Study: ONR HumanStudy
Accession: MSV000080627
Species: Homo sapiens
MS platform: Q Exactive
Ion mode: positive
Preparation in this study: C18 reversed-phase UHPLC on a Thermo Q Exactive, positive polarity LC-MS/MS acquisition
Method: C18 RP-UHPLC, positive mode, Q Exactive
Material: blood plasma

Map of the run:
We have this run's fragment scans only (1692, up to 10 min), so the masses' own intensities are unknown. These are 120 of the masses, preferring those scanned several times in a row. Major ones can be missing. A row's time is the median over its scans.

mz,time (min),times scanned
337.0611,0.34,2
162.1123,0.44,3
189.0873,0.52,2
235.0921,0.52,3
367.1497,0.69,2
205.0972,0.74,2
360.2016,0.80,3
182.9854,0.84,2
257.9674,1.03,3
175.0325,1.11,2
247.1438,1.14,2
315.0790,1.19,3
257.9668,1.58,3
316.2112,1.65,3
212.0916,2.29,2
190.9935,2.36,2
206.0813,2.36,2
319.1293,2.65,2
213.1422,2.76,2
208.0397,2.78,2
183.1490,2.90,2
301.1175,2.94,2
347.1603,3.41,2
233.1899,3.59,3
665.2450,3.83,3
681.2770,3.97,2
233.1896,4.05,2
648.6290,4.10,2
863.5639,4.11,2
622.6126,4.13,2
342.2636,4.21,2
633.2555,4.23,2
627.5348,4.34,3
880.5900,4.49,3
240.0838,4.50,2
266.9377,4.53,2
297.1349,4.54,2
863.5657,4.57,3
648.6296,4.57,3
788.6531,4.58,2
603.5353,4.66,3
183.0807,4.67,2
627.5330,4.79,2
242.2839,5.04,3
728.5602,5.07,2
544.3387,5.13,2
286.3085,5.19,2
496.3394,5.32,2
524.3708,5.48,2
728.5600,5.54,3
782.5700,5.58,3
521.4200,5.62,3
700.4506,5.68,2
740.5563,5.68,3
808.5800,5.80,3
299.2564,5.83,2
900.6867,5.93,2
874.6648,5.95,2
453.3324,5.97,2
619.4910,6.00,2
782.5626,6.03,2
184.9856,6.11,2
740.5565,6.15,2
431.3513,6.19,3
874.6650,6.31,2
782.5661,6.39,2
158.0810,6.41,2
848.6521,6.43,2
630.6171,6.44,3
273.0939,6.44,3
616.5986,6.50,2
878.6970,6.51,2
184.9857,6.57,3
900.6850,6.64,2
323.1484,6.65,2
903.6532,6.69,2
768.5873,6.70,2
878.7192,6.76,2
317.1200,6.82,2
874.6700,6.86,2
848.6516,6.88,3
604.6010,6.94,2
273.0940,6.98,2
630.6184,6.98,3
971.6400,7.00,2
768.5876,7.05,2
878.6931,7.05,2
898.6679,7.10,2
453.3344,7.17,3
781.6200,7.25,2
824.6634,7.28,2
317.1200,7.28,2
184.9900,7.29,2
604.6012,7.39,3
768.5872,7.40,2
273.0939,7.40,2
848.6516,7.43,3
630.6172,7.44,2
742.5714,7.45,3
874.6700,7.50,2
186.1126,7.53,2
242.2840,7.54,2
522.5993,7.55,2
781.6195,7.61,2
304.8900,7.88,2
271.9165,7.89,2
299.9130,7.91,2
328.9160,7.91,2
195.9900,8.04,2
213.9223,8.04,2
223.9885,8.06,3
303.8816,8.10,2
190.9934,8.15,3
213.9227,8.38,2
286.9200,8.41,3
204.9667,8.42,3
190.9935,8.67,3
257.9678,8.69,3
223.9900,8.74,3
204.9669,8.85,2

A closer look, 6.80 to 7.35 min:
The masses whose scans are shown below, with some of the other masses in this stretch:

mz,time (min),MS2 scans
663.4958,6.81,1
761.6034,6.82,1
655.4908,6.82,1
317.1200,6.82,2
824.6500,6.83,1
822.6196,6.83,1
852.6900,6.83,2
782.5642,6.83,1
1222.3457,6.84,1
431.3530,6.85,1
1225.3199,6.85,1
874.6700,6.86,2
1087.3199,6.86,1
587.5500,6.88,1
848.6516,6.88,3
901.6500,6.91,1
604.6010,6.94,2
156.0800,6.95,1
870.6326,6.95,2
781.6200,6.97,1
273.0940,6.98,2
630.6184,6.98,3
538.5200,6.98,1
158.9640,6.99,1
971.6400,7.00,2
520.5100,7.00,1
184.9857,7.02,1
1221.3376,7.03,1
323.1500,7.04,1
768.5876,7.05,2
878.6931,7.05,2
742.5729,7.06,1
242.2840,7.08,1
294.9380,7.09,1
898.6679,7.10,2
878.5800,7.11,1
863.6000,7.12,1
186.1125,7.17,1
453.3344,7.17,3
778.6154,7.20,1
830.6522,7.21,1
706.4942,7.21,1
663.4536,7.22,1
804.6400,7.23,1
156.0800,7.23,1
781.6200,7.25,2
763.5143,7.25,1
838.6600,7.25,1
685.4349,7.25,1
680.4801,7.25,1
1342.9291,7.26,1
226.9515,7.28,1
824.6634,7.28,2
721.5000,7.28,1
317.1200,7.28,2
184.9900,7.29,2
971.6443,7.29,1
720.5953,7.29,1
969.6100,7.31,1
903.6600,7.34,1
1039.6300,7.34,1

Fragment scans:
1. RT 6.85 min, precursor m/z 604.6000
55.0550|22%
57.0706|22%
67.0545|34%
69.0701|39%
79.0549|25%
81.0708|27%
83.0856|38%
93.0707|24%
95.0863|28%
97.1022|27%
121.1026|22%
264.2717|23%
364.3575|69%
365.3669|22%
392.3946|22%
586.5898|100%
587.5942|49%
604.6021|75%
Neutral losses: H2O to 586.5898. Small ions: 97.1022 C7H13+, 95.0863 C7H11+, 93.0707 C7H9+, 83.0856 C6H11+, 81.0708 C6H9+, 79.0549 C6H7+, 69.0701 C5H9+, 67.0545 C5H7+, 57.0706 C4H9+, 55.0550 C4H7+.

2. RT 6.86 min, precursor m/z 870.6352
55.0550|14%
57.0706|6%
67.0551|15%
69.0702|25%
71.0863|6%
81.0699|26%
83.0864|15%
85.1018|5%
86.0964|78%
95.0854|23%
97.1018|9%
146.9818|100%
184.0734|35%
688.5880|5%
Likely the lipid PC O-42:6 (C50H90NO7P, [M+Na]+). This ion alone may not settle the call.
Fragment ions:
m/z 55.0550 C4H7+
m/z 57.0706 C4H9+
m/z 67.0551 C5H7+
m/z 69.0702 C5H9+
m/z 71.0863 C5H11+
m/z 81.0699 C6H9+
m/z 83.0864 C6H11+
m/z 85.1018 C6H13+
m/z 86.0964 C5H12N+
m/z 95.0854 C7H11+
m/z 97.1018 C7H13+
m/z 146.9818 C2H5NaO4P+

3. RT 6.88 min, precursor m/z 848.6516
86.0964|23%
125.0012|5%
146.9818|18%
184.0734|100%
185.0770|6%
Likely formula C50H90NO7P ([M+H]+, ion C50H91NO7P+).
Fragment ions:
m/z 86.0964 C5H12N+
m/z 184.0734 C5H15NO4P+

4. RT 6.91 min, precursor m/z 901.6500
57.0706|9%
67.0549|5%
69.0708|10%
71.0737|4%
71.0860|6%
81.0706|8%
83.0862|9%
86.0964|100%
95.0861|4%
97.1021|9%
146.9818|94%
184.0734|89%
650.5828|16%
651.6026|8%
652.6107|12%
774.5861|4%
Small ions: 97.1021 C7H13+, 86.0964 C5H12N+, 83.0862 C6H11+, 81.0706 C6H9+, 71.0860 C5H11+, 69.0708 C5H9+, 57.0706 C4H9+.

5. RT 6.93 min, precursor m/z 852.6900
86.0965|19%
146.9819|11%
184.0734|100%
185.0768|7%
A weak lead: PC O-42:4, C50H94NO7P, [M+H]+.
Fragment ions:
m/z 86.0965 C5H12N+
m/z 184.0734 C5H15NO4P+

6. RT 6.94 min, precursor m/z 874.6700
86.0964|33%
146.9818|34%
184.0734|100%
Appears at about the same time as scan 5, and together they fit one molecule, C50H94NO7P, as [M+H]+ there and [M+Na]+ here. Going by this scan only: Likely formula C52H92NO7P ([M+H]+, ion C52H93NO7P+). Class: Glycerophospholipids. A better scan would help confirm this.
Fragment ions:
m/z 86.0964 C5H12N+
m/z 184.0734 C5H15NO4P+

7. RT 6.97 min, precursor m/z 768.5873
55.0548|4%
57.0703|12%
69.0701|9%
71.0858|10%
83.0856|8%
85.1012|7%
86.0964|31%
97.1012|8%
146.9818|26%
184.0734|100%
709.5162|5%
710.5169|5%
Ion formula probably C44H83NO7P+. Class: Glycerophospholipids.
Fragment ions:
m/z 55.0548 C4H7+
m/z 57.0703 C4H9+
m/z 69.0701 C5H9+
m/z 71.0858 C5H11+
m/z 83.0856 C6H11+
m/z 85.1012 C6H13+
m/z 86.0964 C5H12N+
m/z 97.1012 C7H13+
m/z 184.0734 C5H15NO4P+
m/z 709.5162 C41H74O7P+ loss of C3H9N

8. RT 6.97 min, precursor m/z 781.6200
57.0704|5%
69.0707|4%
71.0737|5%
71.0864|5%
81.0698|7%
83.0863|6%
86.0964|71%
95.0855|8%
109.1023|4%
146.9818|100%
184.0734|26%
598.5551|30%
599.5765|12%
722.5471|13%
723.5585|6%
Likely formula C43H87N2O6P ([M+Na]+, ion C43H87N2NaO6P+).
Fragment ions:
m/z 57.0704 C4H9+
m/z 69.0707 C5H9+
m/z 71.0864 C5H11+
m/z 81.0698 C6H9+
m/z 83.0863 C6H11+
m/z 86.0964 C5H12N+
m/z 95.0855 C7H11+
m/z 146.9818 C2H5NaO4P+
m/z 722.5471 C40H78NNaO6P+ loss of C3H9N

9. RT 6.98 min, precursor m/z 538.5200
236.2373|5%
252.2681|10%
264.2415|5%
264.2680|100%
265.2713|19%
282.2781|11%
The fragments point to ceramide: Cer 18:1;O2/16:0, C34H67NO3, [M+H]+.
Fragment ions:
m/z 236.2373 C16H30N+
m/z 252.2681 C17H34N+
m/z 264.2680 C18H34N+
m/z 282.2781 C18H36NO+

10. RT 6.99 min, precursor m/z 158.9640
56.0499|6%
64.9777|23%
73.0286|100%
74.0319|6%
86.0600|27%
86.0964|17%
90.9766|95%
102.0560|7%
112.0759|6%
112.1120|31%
Unknown.

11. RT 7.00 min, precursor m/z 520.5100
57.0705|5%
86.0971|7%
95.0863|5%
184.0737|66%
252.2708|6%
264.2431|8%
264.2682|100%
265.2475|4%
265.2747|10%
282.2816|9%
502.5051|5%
Comes out with scan 9, and the two masses fit one molecule, C34H67NO3, as [M+H]+ there and [M+H-H2O]+ here. Cer 18:1;O2/16:0, C34H67NO3, [M+H-H2O]+; ceramide by its class-specific fragments.
Fragment ions:
m/z 57.0705 C4H9+
m/z 95.0863 C7H11+
m/z 264.2682 C18H34N+

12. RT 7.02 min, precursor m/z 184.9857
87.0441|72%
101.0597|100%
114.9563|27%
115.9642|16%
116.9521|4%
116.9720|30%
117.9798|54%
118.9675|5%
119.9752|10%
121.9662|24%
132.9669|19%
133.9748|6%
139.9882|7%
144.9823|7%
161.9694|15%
Likely inorganic or metal-containing ion.

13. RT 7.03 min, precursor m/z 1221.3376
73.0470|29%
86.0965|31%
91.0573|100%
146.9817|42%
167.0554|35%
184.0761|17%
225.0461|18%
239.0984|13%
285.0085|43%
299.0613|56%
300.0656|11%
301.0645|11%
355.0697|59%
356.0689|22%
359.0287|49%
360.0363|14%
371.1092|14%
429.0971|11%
Likely siloxane background ion.

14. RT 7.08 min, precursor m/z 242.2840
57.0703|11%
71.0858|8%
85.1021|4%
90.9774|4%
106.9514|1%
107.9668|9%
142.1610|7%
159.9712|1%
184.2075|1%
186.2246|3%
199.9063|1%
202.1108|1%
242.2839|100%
Ion formula C16H36N+; adduct and structure open.

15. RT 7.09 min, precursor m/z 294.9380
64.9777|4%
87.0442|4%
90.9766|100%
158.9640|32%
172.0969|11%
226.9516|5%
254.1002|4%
Likely salt cluster ion.

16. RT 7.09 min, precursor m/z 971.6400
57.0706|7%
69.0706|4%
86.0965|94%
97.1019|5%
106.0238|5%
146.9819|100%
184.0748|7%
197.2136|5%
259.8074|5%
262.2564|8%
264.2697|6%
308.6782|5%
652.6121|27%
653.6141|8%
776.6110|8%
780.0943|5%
Small ions: 97.1019 C7H13+, 86.0965 C5H12N+, 57.0706 C4H9+.

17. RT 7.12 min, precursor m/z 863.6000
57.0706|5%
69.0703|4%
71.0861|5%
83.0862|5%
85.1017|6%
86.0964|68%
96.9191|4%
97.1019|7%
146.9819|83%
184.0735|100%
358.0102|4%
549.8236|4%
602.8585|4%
Small ions: 97.1019 C7H13+, 86.0964 C5H12N+, 85.1017 C6H13+, 71.0861 C5H11+.

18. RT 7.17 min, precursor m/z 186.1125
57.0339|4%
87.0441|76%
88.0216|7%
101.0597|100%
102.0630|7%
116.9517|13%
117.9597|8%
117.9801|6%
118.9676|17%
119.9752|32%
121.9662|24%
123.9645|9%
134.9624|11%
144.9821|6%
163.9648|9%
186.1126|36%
Ion formula C9H16NO3+; adduct and structure open. A better scan would help confirm this.
Fragment ions:
m/z 57.0339 C3H5O+
m/z 87.0441 C4H7O2+ loss of C5H9NO
m/z 101.0597 C5H9O2+ loss of C4H7NO
m/z 186.1126 C9H16NO3+ (precursor)

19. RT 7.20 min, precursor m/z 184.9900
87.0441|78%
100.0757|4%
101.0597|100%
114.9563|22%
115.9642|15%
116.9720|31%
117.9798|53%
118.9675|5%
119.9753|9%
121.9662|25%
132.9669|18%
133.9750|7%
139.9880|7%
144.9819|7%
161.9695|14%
Likely inorganic or metal-containing ion.

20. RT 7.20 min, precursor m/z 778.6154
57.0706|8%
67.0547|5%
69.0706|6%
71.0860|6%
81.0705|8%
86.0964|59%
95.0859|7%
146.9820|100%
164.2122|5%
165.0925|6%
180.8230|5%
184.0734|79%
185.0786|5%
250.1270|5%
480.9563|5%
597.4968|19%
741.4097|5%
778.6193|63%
Small ions: 95.0859 C7H11+, 86.0964 C5H12N+, 81.0705 C6H9+, 71.0860 C5H11+, 69.0706 C5H9+, 57.0706 C4H9+.

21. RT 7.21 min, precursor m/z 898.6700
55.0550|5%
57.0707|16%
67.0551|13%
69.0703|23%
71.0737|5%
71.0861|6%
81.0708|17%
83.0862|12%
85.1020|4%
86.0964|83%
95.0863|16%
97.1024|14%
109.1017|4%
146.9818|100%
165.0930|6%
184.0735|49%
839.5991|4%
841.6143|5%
Small ions: 95.0863 C7H11+, 86.0964 C5H12N+, 83.0862 C6H11+, 81.0708 C6H9+, 71.0861 C5H11+, 69.0703 C5H9+, 67.0551 C5H7+, 57.0707 C4H9+, 55.0550 C4H7+.

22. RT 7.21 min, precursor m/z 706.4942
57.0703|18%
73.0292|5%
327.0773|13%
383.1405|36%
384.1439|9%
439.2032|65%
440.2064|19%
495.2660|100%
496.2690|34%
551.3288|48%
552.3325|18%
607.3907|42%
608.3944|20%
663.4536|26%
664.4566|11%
Tentative formulas, best first: C37H74NO7P2+, score 0.23. Small ions: 73.0292 C3H5O2+, 57.0703 C4H9+.

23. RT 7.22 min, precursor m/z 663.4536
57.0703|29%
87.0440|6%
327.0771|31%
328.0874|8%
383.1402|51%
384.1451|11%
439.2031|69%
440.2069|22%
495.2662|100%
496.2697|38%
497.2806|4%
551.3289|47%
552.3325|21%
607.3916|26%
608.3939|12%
[M+H]+ of Tris(2,4-di-tert-butylphenyl)phosphate (C42H63O4P); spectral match. CC(C)(C)c1ccc(OP(=O)(Oc2ccc(C(C)(C)C)cc2C(C)(C)C)Oc2ccc(C(C)(C)C)cc2C(C)(C)C)c(C(C)(C)C)c1.
Fragment ions:
m/z 327.0771 C18H16O4P+
m/z 383.1402 C22H24O4P+
m/z 439.2031 C26H32O4P+
m/z 495.2662 C30H40O4P+
m/z 551.3289 C34H48O4P+
m/z 607.3916 C38H56O4P+ loss of C4H8

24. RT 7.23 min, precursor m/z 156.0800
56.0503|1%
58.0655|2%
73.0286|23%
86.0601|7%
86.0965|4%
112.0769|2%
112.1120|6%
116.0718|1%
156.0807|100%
Unknown.

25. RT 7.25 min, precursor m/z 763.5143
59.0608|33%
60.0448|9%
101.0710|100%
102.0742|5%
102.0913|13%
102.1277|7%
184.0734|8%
Small ions: 102.1277 C6H16N+, 101.0710 C4H9N2O+, 60.0448 C2H6NO+, 59.0608 C2H7N2+.

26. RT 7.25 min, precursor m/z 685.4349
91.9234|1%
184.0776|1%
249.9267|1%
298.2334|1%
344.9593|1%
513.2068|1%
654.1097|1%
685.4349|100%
Appears at about the same time as scan 23, and together they fit one molecule, C42H63O4P, as [M+H]+ there and [M+Na]+ here. That would make the ion C42H63NaO4P+.

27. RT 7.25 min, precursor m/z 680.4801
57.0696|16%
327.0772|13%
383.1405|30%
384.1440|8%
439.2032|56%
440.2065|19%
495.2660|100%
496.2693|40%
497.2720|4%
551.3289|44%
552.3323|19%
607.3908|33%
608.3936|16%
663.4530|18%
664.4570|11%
Comes out with scan 23, and the two masses fit one molecule, C42H63O4P, as [M+H]+ there and [M+NH4]+ here. [M+NH4]+ of C42H63O4P, probably Tris(2,4-di-tert-butylphenyl)phosphate, CC(C)(C)c1ccc(OP(=O)(Oc2ccc(C(C)(C)C)cc2C(C)(C)C)Oc2ccc(C(C)(C)C)cc2C(C)(C)C)c(C(C)(C)C)c1. Class: Organic phosphoric acids and derivatives.
Structure candidates for C42H63O4P [M+NH4]+, most likely first:
Tris(2,4-di-tert-butylphenyl)phosphate, CC(C)(C)c1ccc(OP(=O)(Oc2ccc(C(C)(C)C)cc2C(C)(C)C)Oc2ccc(C(C)(C)C)cc2C(C)(C)C)c(C(C)(C)C)c1 (0.86)
other (0.14)
Fragment ions:
m/z 57.0696 C4H9+ from *C(C)(C)C
m/z 327.0772 C18H16O4P+
m/z 383.1405 C22H24O4P+
m/z 439.2032 C26H32O4P+
m/z 495.2660 C30H40O4P+
m/z 551.3289 C34H48O4P+
m/z 607.3908 C38H56O4P+ loss of C4H11N
m/z 663.4530 C42H64O4P+ loss of NH3
m/z 664.4570 C42H65O4P+•

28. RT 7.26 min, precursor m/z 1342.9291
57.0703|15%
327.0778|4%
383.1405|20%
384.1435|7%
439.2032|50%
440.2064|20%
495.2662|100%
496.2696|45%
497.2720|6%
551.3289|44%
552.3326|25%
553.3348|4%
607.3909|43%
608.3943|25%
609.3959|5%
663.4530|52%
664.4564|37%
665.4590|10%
Elutes with scan 23, and the two masses fit one molecule, C42H63O4P, as [M+H]+ there and [2M+NH4]+ here. So this ion is probably C84H130NO8P2+.

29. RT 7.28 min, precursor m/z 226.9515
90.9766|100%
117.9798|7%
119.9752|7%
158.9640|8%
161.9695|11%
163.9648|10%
Likely salt cluster ion.

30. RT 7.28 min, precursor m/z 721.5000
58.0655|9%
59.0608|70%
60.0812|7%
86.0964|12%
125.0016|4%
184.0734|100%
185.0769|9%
Small ions: 86.0964 C5H12N+, 60.0812 C3H10N+, 59.0608 C2H7N2+, 58.0655 C3H8N+.

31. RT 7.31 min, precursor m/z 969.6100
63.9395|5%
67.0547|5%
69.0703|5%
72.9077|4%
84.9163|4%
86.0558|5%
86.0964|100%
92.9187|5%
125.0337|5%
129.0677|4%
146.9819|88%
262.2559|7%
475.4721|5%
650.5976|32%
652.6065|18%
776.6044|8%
Small ions: 86.0964 C5H12N+, 69.0703 C5H9+.

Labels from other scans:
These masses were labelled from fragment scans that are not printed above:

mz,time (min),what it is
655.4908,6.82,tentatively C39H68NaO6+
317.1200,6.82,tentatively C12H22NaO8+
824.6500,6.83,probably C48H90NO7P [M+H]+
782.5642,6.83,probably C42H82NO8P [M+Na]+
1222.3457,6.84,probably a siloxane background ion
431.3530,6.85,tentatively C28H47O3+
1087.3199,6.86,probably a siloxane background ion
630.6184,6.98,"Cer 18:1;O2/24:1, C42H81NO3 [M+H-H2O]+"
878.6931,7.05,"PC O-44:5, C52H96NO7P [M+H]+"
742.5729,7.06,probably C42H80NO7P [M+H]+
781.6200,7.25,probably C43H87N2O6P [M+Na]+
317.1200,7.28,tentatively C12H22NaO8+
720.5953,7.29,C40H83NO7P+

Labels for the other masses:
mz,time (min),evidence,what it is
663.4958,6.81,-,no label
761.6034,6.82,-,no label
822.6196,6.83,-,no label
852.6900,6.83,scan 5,"tentatively PC O-42:4, C50H94NO7P [M+H]+"
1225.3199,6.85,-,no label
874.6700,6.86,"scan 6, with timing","probably C52H92NO7P [M+H]+, though it may just be [M+Na]+ of the molecule that gives 852.6900 (tentatively PC O-42:4)"
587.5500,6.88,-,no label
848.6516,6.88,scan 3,probably C50H90NO7P [M+H]+
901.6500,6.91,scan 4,no label
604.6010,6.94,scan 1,no label
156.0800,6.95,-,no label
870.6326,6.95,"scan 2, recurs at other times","likely PC O-42:6, C50H90NO7P [M+Na]+ (perhaps background, or a peak's tail)"
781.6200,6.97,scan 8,probably C43H87N2O6P [M+Na]+
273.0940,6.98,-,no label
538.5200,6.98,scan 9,"Cer 18:1;O2/16:0, C34H67NO3 [M+H]+"
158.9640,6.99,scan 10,no label
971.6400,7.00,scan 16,no label
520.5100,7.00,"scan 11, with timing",probably [M+H-H2O]+ of the molecule that gives 538.5200 (Cer 18:1;O2/16:0)
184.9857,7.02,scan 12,probably an inorganic or metal-containing ion
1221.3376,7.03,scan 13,probably a siloxane background ion
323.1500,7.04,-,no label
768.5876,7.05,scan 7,tentatively C44H83NO7P+
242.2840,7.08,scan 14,probably C16H36N+
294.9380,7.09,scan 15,probably a salt cluster ion
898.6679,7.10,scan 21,no label
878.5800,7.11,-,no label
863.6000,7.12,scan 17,no label
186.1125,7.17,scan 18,probably C9H16NO3+
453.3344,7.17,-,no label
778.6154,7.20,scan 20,no label
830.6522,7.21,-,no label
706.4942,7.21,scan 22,no label
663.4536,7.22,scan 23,"putatively Tris(2,4-di-tert-butylphenyl)phosphate, C42H63O4P [M+H]+, usually a lab contaminant"
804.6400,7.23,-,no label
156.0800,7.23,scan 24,no label
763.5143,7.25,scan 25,no label
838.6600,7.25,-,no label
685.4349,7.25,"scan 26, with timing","probably [M+Na]+ of the molecule that gives 663.4536 (putatively Tris(2,4-di-tert-butylphenyl)phosphate), usually a lab contaminant"
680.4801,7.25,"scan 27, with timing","probably [M+NH4]+ of the molecule that gives 663.4536 (putatively Tris(2,4-di-tert-butylphenyl)phosphate), usually a lab contaminant"
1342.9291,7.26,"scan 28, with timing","probably [2M+NH4]+ of the molecule that gives 663.4536 (putatively Tris(2,4-di-tert-butylphenyl)phosphate), usually a lab contaminant"
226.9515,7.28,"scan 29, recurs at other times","probably a salt cluster ion (perhaps background, or a peak's tail)"
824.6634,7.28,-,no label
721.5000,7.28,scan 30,no label
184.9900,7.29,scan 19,probably an inorganic or metal-containing ion
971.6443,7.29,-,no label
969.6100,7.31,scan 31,no label
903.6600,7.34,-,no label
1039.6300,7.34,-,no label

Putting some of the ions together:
- At 6.98 min, 2 masses probably come from one molecule, Cer 18:1;O2/16:0 (C34H67NO3): 538.5200 [M+H]+ and 520.5100 [M+H-H2O]+.
- At 7.22 min, 4 masses probably come from one molecule, putatively Tris(2,4-di-tert-butylphenyl)phosphate (C42H63O4P), usually a lab contaminant: 663.4536 [M+H]+, 685.4349 [M+Na]+, 680.4801 [M+NH4]+ and 1342.9291 [2M+NH4]+.